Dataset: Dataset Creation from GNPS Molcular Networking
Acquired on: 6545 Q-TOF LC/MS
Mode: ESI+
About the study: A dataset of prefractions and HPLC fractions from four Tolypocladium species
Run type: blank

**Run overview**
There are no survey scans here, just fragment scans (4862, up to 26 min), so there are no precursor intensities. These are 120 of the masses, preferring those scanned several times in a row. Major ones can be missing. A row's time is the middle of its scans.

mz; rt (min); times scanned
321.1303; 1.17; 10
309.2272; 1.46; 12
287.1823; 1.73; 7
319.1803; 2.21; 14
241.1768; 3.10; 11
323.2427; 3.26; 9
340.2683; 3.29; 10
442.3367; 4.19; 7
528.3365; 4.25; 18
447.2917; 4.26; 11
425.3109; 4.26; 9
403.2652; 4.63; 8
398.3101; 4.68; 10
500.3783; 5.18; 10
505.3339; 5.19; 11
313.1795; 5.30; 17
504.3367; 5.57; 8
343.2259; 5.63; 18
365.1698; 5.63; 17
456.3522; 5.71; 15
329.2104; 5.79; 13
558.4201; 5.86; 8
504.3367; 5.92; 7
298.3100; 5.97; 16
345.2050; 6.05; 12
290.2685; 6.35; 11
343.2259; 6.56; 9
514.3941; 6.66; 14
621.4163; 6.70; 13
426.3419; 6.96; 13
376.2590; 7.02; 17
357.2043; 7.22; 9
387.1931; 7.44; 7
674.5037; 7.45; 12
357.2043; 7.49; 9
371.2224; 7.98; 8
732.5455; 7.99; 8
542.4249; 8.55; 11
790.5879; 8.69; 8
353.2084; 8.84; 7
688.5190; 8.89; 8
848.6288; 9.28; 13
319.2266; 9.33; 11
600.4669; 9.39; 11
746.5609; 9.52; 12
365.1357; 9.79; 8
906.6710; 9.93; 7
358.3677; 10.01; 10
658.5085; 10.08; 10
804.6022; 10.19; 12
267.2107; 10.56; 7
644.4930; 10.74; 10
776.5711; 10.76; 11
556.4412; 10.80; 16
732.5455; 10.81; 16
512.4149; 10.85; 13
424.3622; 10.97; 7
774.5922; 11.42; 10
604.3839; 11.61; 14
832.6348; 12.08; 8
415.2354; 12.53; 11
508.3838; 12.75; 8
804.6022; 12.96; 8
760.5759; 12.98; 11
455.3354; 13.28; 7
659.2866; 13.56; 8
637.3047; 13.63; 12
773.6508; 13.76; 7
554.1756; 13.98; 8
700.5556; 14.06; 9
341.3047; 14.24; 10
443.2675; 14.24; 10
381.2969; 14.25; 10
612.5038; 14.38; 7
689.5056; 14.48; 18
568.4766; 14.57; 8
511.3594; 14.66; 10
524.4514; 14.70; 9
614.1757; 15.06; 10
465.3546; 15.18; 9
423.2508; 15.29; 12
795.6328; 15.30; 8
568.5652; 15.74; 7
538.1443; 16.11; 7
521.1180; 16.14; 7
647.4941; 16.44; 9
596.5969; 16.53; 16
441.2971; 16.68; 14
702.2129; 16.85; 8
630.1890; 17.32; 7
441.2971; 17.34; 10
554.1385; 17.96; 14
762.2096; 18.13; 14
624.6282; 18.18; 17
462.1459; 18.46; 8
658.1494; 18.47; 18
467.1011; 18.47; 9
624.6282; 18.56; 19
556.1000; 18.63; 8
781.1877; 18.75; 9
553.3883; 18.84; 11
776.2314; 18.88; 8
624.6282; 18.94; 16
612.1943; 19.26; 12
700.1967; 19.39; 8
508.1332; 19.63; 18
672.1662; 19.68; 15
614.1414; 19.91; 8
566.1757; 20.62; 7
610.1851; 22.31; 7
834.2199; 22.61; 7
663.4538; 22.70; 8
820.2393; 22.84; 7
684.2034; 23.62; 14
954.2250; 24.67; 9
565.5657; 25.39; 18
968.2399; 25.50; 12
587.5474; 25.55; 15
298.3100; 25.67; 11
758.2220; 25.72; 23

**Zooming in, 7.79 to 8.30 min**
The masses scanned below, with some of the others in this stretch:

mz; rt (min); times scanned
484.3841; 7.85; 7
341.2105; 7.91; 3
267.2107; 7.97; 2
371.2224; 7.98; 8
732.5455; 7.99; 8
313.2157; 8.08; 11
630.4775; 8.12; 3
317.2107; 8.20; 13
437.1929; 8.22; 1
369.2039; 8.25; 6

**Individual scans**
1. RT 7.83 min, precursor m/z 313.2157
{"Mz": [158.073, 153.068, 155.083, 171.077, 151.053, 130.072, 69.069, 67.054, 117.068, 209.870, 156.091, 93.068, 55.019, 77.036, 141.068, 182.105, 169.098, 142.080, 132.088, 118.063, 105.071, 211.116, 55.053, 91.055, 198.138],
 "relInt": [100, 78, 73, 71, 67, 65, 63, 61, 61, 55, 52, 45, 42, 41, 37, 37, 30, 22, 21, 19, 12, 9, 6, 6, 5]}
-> Ion C21H29O2+, likely [M+H]+ of C21H28O2; structure open. Much of the strong signal is not assigned to this ion.

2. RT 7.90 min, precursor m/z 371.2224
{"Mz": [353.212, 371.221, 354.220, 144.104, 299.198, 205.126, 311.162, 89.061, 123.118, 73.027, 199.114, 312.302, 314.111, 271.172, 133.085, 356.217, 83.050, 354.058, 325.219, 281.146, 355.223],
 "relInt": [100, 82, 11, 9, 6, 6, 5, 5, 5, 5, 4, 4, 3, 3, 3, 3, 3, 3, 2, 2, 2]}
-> Best ion formula, uncertain: C23H31O4+.
Fragment ions: m/z 311.162 C20H23O3+ (C3H8O lost) | m/z 353.212 C23H29O3+ (H2O lost) | m/z 354.220 C23H30O3+• | m/z 371.221 C23H31O4+ precursor

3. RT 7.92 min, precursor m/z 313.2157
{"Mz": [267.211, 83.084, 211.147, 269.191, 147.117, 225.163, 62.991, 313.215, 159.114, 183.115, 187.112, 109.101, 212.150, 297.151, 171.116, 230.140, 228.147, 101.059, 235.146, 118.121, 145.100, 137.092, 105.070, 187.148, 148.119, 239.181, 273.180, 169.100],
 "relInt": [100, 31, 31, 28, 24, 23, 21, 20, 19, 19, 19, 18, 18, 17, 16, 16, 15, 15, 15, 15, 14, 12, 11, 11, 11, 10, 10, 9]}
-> Composition C21H29O2+; not identified further.
Fragment ions: m/z 83.084 C6H11+ | m/z 101.059 C5H9O2+ | m/z 105.070 C8H9+ | m/z 109.101 C8H13+ | m/z 145.100 C11H13+ | m/z 147.117 C11H15+ | m/z 169.100 C13H13+ | m/z 171.116 C13H15+ | m/z 187.112 C13H15O+ | m/z 187.148 C14H19+ | m/z 211.147 C16H19+ | m/z 225.163 C17H21+ (C4H8O2 lost) | m/z 235.146 C18H19+ | m/z 267.211 C20H27+ (CH2O2 lost) | m/z 269.191 C19H25O+ (C2H4O lost) | m/z 313.215 C21H29O2+ precursor

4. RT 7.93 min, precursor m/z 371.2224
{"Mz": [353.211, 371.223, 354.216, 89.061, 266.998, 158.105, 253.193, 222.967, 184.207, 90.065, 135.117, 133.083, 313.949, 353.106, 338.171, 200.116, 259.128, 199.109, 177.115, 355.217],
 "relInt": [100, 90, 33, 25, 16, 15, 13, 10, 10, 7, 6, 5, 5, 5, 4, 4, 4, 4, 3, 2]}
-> Composition C23H31O4+; not identified further. A better scan would help confirm this.
Fragment ions: m/z 135.117 C10H15+ | m/z 253.193 C19H25+ | m/z 353.211 C23H29O3+ (H2O lost) | m/z 371.223 C23H31O4+ precursor

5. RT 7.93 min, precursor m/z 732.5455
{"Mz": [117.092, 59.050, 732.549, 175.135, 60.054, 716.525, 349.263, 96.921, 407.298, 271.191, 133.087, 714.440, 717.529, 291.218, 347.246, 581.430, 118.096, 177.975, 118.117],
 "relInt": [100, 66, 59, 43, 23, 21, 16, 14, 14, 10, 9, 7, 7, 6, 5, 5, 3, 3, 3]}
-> Best ion formula, uncertain: C36H78NO13+.

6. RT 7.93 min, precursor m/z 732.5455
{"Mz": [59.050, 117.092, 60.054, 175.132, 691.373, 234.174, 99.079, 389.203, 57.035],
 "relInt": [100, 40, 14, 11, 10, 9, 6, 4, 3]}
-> Best ion formula, uncertain: C36H78NO13+. A better scan would help confirm this.

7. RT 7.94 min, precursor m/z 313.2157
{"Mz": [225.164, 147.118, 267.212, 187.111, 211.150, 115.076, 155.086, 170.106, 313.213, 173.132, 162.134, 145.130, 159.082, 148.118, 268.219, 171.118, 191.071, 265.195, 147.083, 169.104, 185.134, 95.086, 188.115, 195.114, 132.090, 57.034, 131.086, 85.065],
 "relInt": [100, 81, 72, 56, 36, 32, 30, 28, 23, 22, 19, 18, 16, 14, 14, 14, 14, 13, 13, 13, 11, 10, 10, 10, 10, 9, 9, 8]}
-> Ion C21H29O2+, likely [M+H]+ of C21H28O2; structure open.
Fragment ions: m/z 57.034 C3H5O+ | m/z 85.065 C5H9O+ | m/z 95.086 C7H11+ | m/z 115.076 C6H11O2+ | m/z 131.086 C10H11+ | m/z 155.086 C12H11+ | m/z 173.132 C13H17+ | m/z 187.111 C13H15O+ | m/z 225.164 C17H21+ (C4H8O2 lost) | m/z 265.195 C20H25+ (CH4O2 lost) | m/z 267.212 C20H27+ (CH2O2 lost) | m/z 268.219 C20H28+• | m/z 313.213 C21H29O2+ precursor

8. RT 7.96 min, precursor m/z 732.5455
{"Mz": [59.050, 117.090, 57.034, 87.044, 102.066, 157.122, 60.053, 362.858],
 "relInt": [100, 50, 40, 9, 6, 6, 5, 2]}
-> Best structure, with high confidence: PPG (12), CC(O)COC(C)COC(C)COC(C)COC(C)COC(C)COC(C)COC(C)COC(C)COC(C)COC(C)COC(C)CO (C36H74O13, [M+NH4]+). Likely class: Organooxygen compounds.
Ranked candidates for C36H74O13 [M+NH4]+: PPG (12), CC(O)COC(C)COC(C)COC(C)COC(C)COC(C)COC(C)COC(C)COC(C)COC(C)COC(C)COC(C)CO: 0.91 | something else: 0.09
Fragment ions: m/z 57.034 C3H5O+ | m/z 59.050 C3H7O+ | m/z 87.044 C4H7O2+ | m/z 117.090 C6H13O2+ | m/z 157.122 C9H17O2+

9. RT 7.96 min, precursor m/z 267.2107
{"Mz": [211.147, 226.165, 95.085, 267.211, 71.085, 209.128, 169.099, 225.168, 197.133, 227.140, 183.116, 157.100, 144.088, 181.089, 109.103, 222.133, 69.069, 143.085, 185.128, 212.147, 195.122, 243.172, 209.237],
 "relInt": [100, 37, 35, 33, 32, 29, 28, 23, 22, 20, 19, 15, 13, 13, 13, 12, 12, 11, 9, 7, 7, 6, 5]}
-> Best ion formula, uncertain: C20H27+.
Ranked candidates for C20H26 [M+H]+: C=Cc1c(C=C(C)C2CC2)c(C)cc2c1C(C)CCC2: 0.11 | C=Cc1c(C=C(C)C2CC2)c(C)cc2c1CCCC2C: 0.07 | C=Cc1cc2c(c(C)c1C=C(CCC)C1CC1)CCC2: 0.03 | something else: 0.79
Fragment ions: m/z 69.069 C5H9+ | m/z 71.085 C5H11+ | m/z 95.085 C7H11+ | m/z 143.085 C11H11+ | m/z 157.100 C12H13+ | m/z 183.116 C14H15+ (C6H12 lost) | m/z 197.133 C15H17+ (C5H10 lost) | m/z 211.147 C16H19+ (C4H8 lost) | m/z 267.211 C20H27+ precursor

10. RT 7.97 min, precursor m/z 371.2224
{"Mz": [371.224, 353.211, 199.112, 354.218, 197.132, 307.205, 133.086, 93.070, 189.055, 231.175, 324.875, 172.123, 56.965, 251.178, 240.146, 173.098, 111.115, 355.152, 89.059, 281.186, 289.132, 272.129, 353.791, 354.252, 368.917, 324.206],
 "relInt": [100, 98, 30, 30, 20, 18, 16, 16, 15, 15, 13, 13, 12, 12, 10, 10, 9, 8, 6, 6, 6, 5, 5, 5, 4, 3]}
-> Best ion formula, uncertain: C23H31O4+.
Fragment ions: m/z 93.070 C7H9+ | m/z 172.123 C13H16+• | m/z 189.055 C11H9O3+ | m/z 197.132 C15H17+ | m/z 199.112 C14H15O+ | m/z 231.175 C16H23O+ | m/z 251.178 C19H23+ | m/z 307.205 C22H27O+ (CH2O2 + H2O lost) | m/z 353.211 C23H29O3+ (H2O lost) | m/z 354.218 C23H30O3+• | m/z 371.224 C23H31O4+ precursor

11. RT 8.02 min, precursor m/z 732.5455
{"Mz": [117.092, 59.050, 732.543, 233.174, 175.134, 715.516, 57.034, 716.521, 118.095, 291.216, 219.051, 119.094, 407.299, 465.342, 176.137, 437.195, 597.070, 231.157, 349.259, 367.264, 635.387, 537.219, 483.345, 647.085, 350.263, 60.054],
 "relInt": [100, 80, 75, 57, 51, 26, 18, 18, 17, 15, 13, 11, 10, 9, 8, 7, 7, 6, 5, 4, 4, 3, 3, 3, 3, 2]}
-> Composition C36H78NO13+; not identified further. Likely class: Organooxygen compounds.
Fragment ions: m/z 57.034 C3H5O+ | m/z 59.050 C3H7O+ | m/z 175.134 C12H17N+• | m/z 219.051 C8H11O7+ | m/z 233.174 C12H25O4+ | m/z 291.216 C15H31O5+ | m/z 349.259 C18H37O6+ | m/z 715.516 C36H75O13+ (NH3 lost) | m/z 732.543 C36H78NO13+ precursor

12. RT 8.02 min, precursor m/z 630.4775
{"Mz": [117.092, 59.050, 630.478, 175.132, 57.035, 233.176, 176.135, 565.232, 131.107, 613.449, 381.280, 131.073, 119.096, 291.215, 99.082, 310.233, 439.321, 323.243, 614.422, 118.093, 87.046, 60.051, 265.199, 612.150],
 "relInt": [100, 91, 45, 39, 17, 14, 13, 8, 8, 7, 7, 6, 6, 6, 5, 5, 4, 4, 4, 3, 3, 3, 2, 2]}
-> By mass alone: 131.107 C7H15O2+, 59.050 C3H7O+.

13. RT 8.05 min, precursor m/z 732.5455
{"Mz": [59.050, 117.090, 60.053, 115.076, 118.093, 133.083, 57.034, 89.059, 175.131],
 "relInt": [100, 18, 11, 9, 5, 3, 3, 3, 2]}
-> Best structure, with high confidence: PPG (12), CC(O)COC(C)COC(C)COC(C)COC(C)COC(C)COC(C)COC(C)COC(C)COC(C)COC(C)COC(C)CO (C36H74O13, [M+NH4]+).
Ranked candidates for C36H74O13 [M+NH4]+: PPG (12), CC(O)COC(C)COC(C)COC(C)COC(C)COC(C)COC(C)COC(C)COC(C)COC(C)COC(C)COC(C)CO: 0.92 | something else: 0.08
Fragment ions: m/z 59.050 C3H7O+ | m/z 115.076 C6H11O2+ | m/z 117.090 C6H13O2+

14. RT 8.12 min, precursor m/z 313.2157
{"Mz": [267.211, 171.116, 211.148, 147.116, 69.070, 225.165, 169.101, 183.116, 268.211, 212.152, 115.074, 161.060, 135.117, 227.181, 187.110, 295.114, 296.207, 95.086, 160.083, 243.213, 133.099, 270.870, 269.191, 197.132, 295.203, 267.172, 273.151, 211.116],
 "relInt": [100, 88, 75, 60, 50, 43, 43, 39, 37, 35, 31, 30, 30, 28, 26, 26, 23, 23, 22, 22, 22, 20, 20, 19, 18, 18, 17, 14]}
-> Composition C21H29O2+; not identified further.
Fragment ions: m/z 69.070 C5H9+ | m/z 95.086 C7H11+ | m/z 135.117 C10H15+ | m/z 147.116 C11H15+ | m/z 161.060 C10H9O2+ | m/z 169.101 C13H13+ | m/z 171.116 C13H15+ | m/z 183.116 C14H15+ | m/z 197.132 C15H17+ | m/z 211.148 C16H19+ | m/z 267.211 C20H27+ (CH2O2 lost) | m/z 269.191 C19H25O+ (C2H4O lost)

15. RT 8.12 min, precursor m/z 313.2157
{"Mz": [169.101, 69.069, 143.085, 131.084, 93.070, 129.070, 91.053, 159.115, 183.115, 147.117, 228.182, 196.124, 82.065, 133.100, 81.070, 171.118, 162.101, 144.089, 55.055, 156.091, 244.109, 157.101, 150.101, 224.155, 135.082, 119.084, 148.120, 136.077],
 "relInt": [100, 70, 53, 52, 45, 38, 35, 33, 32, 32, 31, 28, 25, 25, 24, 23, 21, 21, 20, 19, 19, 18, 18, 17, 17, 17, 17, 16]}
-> Composition C21H29O2+; not identified further.
Fragment ions: m/z 69.069 C5H9+ | m/z 81.070 C6H9+ | m/z 91.053 C7H7+ | m/z 93.070 C7H9+ | m/z 129.070 C10H9+ | m/z 133.100 C10H13+ | m/z 143.085 C11H11+ | m/z 147.117 C11H15+ | m/z 157.101 C12H13+ | m/z 169.101 C13H13+ | m/z 196.124 C15H16+• | m/z 224.155 C17H20+•

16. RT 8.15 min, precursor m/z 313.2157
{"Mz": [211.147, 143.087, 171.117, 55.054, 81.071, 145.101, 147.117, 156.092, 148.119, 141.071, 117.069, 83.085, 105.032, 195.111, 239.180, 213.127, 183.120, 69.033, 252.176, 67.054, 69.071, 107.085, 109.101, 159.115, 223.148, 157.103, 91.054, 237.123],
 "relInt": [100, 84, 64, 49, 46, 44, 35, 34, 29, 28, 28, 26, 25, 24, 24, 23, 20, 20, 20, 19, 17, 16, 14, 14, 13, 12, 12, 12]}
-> Composition C21H29O2+; not identified further.
Fragment ions: m/z 55.054 C4H7+ | m/z 67.054 C5H7+ | m/z 69.033 C4H5O+ | m/z 83.085 C6H11+ | m/z 91.054 C7H7+ | m/z 107.085 C8H11+ | m/z 109.101 C8H13+ | m/z 117.069 C9H9+ | m/z 141.071 C11H9+ | m/z 145.101 C11H13+ | m/z 147.117 C11H15+ | m/z 171.117 C13H15+ | m/z 211.147 C16H19+ | m/z 213.127 C15H17O+ | m/z 223.148 C17H19+ (C4H10O2 lost) | m/z 239.180 C18H23+ (C3H6O2 lost)

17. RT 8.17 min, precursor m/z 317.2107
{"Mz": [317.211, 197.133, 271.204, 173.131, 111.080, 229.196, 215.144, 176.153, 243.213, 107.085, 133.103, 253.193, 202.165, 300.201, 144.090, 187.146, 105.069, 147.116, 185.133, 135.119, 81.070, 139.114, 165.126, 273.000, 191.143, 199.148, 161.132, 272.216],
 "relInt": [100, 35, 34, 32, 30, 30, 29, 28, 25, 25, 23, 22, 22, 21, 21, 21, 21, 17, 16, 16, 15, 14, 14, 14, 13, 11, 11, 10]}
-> Composition C20H29O3+; not identified further.

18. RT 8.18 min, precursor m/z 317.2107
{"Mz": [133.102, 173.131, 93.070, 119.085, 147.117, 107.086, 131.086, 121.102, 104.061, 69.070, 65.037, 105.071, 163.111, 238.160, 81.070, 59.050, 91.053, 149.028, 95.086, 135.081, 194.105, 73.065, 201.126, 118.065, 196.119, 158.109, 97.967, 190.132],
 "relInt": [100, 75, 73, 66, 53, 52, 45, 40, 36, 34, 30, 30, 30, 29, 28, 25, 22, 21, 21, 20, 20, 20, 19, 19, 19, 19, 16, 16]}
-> Composition C20H29O3+; not identified further.
Fragment ions: m/z 69.070 C5H9+ | m/z 73.065 C4H9O+ | m/z 81.070 C6H9+ | m/z 93.070 C7H9+ | m/z 95.086 C7H11+ | m/z 104.061 C8H8+• | m/z 105.071 C8H9+ | m/z 107.086 C8H11+ | m/z 119.085 C9H11+ | m/z 121.102 C9H13+ | m/z 131.086 C10H11+ | m/z 135.081 C9H11O+ | m/z 147.117 C11H15+ | m/z 158.109 C12H14+• | m/z 163.111 C11H15O+ | m/z 173.131 C13H17+ | m/z 201.126 C14H17O+

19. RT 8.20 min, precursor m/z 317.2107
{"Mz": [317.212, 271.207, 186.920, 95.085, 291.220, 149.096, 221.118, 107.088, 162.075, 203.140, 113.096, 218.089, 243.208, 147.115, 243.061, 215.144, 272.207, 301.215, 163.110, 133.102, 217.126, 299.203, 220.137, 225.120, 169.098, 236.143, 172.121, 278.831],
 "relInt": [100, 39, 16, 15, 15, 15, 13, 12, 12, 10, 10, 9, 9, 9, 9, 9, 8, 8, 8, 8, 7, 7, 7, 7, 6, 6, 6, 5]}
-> Ion C20H29O3+, likely [M+H]+ of C20H28O3; structure open.

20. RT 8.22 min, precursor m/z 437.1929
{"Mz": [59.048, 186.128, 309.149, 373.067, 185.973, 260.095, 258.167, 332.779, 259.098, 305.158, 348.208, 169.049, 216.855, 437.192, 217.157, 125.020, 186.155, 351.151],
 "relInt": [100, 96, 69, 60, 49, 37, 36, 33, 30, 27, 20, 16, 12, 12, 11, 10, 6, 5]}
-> Best ion formula, uncertain: C24H30NaO6+. A better scan would help confirm this. Much of the strong signal is not assigned to this ion.

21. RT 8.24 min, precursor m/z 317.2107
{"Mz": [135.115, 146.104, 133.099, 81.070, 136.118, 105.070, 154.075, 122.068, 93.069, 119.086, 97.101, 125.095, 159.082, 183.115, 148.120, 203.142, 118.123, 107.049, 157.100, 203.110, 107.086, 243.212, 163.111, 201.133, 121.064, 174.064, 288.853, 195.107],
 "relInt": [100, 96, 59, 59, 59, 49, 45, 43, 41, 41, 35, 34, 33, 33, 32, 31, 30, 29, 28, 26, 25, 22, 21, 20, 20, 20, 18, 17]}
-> Best ion formula, uncertain: C20H29O3+. Much of the strong signal is not assigned to this ion.

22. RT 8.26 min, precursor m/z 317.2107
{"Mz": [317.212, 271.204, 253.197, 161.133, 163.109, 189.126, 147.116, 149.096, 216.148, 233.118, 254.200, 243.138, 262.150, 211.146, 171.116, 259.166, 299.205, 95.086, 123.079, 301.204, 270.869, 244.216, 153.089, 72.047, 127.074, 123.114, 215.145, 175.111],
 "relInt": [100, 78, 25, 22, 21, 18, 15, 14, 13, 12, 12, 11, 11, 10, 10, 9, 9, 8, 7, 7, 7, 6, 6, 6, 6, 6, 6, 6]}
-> Ion C20H29O3+, likely [M+H]+ of C20H28O3; structure open.
Ranked candidates: CC(C)C1(O)C=C2C(=O)CC3C(C)(C(=O)O)CCCC3(C)C2CC1 as [M+H-H2O]+: 0.10 | 7-oxo-13-epi-pimara-8,15-dien-18-oic acid, C=CC1(C)CCC2=C(C1)C(=O)CC1C(C)(C(=O)O)CCCC21C as [M+H]+: 0.08 | something else: 0.82
Fragment ions: m/z 95.086 C7H11+ | m/z 147.116 C11H15+ | m/z 149.096 C10H13O+ | m/z 161.133 C12H17+ | m/z 171.116 C13H15+ | m/z 175.111 C12H15O+ | m/z 189.126 C13H17O+ | m/z 243.138 C16H19O2+ (C4H10O lost) | m/z 271.204 C19H27O+ (CH2O2 lost) | m/z 317.212 C20H29O3+ precursor

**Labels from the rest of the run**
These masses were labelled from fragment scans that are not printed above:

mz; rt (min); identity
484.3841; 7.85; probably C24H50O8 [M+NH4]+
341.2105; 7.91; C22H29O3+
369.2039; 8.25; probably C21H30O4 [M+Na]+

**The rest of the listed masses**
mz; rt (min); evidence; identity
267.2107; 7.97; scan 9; tentatively C20H27+
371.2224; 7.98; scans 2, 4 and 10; tentatively C23H31O4+
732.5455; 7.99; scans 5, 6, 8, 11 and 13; PPG (12), C36H74O13 [M+NH4]+, usually a lab contaminant
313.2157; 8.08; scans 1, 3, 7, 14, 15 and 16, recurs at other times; probably C21H28O2 [M+H]+ (the spectrum may be mixed) (perhaps background, or a peak's tail)
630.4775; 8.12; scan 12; no label
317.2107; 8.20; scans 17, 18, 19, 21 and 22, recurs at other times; probably C20H28O3 [M+H]+ (perhaps background, or a peak's tail)
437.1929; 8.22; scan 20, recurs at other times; tentatively C24H30NaO6+ (the spectrum may be mixed) (perhaps background, or a peak's tail)